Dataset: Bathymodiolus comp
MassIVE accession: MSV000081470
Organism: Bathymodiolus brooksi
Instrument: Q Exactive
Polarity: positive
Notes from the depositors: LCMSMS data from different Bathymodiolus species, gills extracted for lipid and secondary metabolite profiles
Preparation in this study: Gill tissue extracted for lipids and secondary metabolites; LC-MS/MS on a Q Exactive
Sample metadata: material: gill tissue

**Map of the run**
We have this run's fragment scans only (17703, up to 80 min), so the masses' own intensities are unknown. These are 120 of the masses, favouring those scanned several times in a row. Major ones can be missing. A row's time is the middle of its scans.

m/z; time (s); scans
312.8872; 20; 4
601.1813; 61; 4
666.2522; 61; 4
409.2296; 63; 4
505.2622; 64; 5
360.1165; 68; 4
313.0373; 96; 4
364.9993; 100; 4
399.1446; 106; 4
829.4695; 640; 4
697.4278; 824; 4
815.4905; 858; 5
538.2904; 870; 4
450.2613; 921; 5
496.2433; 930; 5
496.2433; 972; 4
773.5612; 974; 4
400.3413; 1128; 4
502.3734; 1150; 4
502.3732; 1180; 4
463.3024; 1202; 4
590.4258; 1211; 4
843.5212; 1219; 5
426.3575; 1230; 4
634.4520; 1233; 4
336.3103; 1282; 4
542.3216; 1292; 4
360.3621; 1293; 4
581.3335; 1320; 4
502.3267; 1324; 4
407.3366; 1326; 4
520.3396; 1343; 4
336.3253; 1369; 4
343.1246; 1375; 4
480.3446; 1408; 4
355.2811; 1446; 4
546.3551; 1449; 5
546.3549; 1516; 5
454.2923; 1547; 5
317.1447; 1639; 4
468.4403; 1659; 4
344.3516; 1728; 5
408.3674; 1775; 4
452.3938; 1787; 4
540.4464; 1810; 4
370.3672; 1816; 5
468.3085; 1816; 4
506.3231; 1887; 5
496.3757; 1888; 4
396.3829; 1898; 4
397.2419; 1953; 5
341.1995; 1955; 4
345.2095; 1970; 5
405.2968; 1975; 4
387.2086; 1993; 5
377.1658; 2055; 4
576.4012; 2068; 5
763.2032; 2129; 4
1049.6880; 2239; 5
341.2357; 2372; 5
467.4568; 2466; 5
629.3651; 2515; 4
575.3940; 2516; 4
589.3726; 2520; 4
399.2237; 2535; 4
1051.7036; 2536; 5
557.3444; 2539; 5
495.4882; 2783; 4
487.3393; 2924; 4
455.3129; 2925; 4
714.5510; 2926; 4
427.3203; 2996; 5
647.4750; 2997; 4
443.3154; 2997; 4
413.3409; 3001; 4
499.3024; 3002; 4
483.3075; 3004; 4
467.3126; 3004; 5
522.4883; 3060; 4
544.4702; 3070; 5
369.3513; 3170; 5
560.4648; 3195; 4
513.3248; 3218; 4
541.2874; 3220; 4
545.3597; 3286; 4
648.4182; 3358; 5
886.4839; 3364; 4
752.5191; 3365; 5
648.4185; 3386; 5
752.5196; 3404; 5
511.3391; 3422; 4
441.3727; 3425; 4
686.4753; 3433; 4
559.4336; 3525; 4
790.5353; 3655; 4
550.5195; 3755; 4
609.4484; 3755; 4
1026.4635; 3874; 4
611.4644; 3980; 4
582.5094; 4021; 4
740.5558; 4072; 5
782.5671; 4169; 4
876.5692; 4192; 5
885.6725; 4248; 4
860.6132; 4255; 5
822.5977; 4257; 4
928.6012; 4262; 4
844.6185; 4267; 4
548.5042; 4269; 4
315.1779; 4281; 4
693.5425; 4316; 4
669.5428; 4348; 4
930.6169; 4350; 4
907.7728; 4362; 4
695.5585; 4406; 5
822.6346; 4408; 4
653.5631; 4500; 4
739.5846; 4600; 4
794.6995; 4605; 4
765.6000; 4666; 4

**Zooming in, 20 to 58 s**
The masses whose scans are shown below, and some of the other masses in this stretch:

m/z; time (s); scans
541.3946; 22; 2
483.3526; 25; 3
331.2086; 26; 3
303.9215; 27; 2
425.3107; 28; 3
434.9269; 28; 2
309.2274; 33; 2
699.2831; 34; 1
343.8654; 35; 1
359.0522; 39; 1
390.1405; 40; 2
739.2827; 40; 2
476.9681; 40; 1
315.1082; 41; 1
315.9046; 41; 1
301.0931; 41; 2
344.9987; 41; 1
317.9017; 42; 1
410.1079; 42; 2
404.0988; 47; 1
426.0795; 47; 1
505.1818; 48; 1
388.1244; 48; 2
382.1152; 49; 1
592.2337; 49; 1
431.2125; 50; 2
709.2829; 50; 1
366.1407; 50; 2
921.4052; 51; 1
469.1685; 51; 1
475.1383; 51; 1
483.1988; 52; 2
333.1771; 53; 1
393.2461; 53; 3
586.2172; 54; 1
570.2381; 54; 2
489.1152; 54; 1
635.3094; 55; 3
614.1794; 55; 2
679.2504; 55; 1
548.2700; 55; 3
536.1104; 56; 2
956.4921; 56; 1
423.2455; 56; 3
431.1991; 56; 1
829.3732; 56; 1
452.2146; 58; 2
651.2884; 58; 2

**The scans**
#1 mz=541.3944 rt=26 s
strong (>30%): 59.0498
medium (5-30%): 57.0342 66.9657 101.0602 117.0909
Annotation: [M+H]+ of C27H56O10: PPG (9), CC(O)COC(C)COC(C)COC(C)COC(C)COC(C)COC(C)COC(C)COC(C)CO, or an isomer much like it. Likely class: Organooxygen compounds.
Fragment ions: 57.0342 C3H5O+; 59.0498 C3H7O+; 101.0602 C5H9O2+; 117.0909 C6H13O2+
Candidates for C27H56O10 [M+H]+, with the chance of each: PPG (9), CC(O)COC(C)COC(C)COC(C)COC(C)COC(C)COC(C)COC(C)COC(C)CO 0.46; none of these 0.54

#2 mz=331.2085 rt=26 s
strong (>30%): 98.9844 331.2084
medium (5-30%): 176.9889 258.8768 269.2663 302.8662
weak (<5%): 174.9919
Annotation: Ion C15H32NaO6+, likely [M+Na]+ of C15H32O6; structure open. Another ion of the same compound would help confirm this.

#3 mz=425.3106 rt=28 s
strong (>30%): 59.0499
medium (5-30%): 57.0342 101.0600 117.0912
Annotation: Neutral formula C21H44O8 ([M+H]+); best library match PPG (7), SMILES CC(O)COC(C)COC(C)COC(C)COC(C)COC(C)COC(C)CO. Regioisomers cannot be ruled out by MS2.
Fragment ions: 57.0342 C3H5O+; 59.0499 C3H7O+; 117.0912 C6H13O2+

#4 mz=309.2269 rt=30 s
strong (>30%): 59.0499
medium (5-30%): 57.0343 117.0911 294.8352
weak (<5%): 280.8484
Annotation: Ion C15H33O6+, likely [M+H]+ of C15H32O6; structure open. Likely class: Organooxygen compounds.
Fragment ions: 57.0343 C3H5O+; 59.0499 C3H7O+; 117.0911 C6H13O2+
Candidates for C15H32O6 [M+H]+, with the chance of each: PPG (5), CC(O)COC(C)COC(C)COC(C)COC(C)CO 0.28; CC(O)COCC(C)OC(C)COCC(C)OC(C)CO 0.08; CC(O)COC(C)COCC(C)OCC(C)OCC(C)O 0.04; OCCCOCCCOCCCOCCCOCCCO 0.03; none of these 0.57

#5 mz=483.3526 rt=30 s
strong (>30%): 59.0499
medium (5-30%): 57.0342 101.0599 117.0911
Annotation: Neutral formula C24H50O9 ([M+H]+); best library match PPG (8), SMILES CC(O)COC(C)COC(C)COC(C)COC(C)COC(C)COC(C)COC(C)CO.
Fragment ions: 57.0342 C3H5O+; 59.0499 C3H7O+; 117.0911 C6H13O2+

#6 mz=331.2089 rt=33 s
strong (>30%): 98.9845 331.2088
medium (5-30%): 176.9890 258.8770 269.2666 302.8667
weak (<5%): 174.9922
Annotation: Ion C15H32NaO6+, likely [M+Na]+ of C15H32O6; structure open. Likely class: Organooxygen compounds. Another ion of the same compound would help confirm this.

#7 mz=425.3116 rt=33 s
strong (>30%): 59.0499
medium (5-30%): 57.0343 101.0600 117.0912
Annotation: [M+H]+, C21H44O8, CC(O)COC(C)COC(C)COC(C)COC(C)COC(C)COC(C)CO, PPG (7) [level 2].
Fragment ions: 57.0343 C3H5O+; 59.0499 C3H7O+; 117.0912 C6H13O2+

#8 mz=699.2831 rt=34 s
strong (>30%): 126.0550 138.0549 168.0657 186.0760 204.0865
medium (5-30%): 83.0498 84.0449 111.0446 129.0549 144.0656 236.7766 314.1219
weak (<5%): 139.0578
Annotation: By mass alone: 168.0657 C8H10NO3+, 144.0656 C6H10NO3+, 138.0549 C7H8NO2+, 129.0549 C6H9O3+, 126.0550 C6H8NO2+, 111.0446 C6H7O2+, 84.0449 C4H6NO+, 83.0498 C5H7O+. No confident formula. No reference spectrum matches.

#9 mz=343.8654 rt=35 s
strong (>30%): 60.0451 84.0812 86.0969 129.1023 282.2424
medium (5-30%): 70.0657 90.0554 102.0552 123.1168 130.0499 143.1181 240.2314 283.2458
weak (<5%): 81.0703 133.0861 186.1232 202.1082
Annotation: By mass alone: 143.1181 C7H15N2O+, 130.0499 C5H8NO3+, 129.1023 C6H13N2O+, 123.1168 C9H15+, 102.0552 C4H8NO2+, 90.0554 C3H8NO2+, 86.0969 C5H12N+, 84.0812 C5H10N+, 70.0657 C4H8N+. Possible markers: 86.0969 (leucine or isoleucine immonium), 84.0812 (lysine or pipecolate immonium). No confident formula. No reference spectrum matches.

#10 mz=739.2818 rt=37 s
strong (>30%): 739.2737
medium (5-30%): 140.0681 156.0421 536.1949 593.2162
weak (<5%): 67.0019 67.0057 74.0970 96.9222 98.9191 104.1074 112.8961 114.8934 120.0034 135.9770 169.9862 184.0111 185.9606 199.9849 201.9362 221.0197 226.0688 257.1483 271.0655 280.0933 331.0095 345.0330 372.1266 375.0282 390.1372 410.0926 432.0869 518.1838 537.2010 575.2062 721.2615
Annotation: By mass alone: 104.1074 C5H14NO+, 74.0970 C4H12N+. Possible markers: 104.1074 (choline). No confident formula. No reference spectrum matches.

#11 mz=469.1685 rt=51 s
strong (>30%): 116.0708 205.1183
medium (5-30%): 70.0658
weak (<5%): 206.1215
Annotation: By mass alone: 116.0708 C5H10NO2+, 70.0658 C4H8N+. No confident formula. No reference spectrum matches.

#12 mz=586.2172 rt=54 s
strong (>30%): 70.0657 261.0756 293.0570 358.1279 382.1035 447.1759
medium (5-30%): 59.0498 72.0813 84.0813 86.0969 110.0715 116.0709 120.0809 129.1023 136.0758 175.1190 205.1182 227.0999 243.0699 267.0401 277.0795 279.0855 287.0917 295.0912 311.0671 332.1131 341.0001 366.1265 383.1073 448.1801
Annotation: By mass alone: 136.0758 C8H10NO+, 129.1023 C6H13N2O+, 120.0809 C8H10N+, 116.0709 C5H10NO2+, 110.0715 C5H8N3+, 86.0969 C5H12N+, 84.0813 C5H10N+, 72.0813 C4H10N+, 70.0657 C4H8N+, 59.0498 C3H7O+. Possible markers: 110.0715 (histidine immonium), 86.0969 (leucine or isoleucine immonium), 84.0813 (lysine or pipecolate immonium). No confident formula. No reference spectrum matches.

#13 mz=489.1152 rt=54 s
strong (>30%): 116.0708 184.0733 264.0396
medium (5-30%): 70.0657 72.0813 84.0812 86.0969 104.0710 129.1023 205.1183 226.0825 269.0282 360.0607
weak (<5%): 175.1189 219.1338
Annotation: Ion formula C14H27N4O11P2+; adduct and structure open.
Fragment ions: 70.0657 C4H8N+; 72.0813 C4H10N+; 84.0812 C5H10N+; 86.0969 C5H12N+; 104.0710 C4H10NO2+; 116.0708 C5H10NO2+; 129.1023 C6H13N2O+; 175.1189 C6H15N4O2+; 184.0733 C5H15NO4P+; 205.1183 C8H17N2O4+; 219.1338 C9H19N2O4+; 226.0825 C9H12N3O4+

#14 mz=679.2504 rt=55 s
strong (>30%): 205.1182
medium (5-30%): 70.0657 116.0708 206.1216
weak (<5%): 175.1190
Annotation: By mass alone: 116.0708 C5H10NO2+, 70.0657 C4H8N+. No confident formula. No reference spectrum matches.

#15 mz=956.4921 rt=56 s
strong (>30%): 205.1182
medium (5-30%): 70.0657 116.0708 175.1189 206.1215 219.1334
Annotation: By mass alone: 116.0708 C5H10NO2+, 70.0657 C4H8N+. No confident formula. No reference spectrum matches.

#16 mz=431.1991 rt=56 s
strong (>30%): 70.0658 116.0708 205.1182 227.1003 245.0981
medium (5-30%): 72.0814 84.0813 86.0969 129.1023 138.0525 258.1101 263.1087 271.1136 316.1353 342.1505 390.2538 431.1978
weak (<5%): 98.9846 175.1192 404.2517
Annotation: By mass alone: 129.1023 C6H13N2O+, 116.0708 C5H10NO2+, 86.0969 C5H12N+, 84.0813 C5H10N+, 72.0814 C4H10N+, 70.0658 C4H8N+. Possible markers: 86.0969 (leucine or isoleucine immonium), 70.0658 (proline immonium). No confident formula. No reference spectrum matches.

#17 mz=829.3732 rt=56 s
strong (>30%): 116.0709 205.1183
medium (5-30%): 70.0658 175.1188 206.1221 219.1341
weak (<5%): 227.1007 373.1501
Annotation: By mass alone: 116.0709 C5H10NO2+, 70.0658 C4H8N+. Possible markers: 70.0658 (proline immonium). No confident formula. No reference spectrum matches.

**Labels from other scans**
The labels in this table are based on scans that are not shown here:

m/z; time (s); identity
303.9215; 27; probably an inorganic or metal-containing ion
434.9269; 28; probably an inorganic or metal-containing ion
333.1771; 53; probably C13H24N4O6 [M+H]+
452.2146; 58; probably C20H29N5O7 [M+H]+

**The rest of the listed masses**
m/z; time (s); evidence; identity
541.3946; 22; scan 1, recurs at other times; PPG (9) or an isomer, C27H56O10 [M+H]+, usually a lab contaminant (perhaps background, or a peak's tail)
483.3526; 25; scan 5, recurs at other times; putatively PPG (8), C24H50O9 [M+H]+, usually a lab contaminant (perhaps background, or a peak's tail)
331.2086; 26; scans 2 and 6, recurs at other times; probably C15H32O6 [M+Na]+ (perhaps background, or a peak's tail)
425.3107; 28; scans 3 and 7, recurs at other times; putatively PPG (7), C21H44O8 [M+H]+, usually a lab contaminant (perhaps background, or a peak's tail)
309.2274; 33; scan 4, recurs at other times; probably C15H32O6 [M+H]+ (perhaps background, or a peak's tail)
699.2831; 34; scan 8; no label
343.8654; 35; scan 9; no label
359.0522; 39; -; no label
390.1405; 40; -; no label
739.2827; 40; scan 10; no label
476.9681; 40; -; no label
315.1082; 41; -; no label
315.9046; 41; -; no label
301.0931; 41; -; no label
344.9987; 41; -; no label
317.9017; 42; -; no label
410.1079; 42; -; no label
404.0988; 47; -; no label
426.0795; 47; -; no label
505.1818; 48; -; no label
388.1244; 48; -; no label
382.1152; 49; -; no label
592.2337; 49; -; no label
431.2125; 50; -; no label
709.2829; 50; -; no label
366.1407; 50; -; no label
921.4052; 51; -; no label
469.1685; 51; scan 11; no label
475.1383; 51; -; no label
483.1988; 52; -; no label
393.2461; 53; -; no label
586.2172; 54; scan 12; no label
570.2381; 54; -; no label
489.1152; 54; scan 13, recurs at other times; C14H27N4O11P2+ (perhaps background, or a peak's tail)
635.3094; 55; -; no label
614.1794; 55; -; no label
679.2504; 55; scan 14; no label
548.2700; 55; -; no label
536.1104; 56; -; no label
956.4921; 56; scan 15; no label
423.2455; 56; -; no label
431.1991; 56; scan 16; no label
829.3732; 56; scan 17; no label
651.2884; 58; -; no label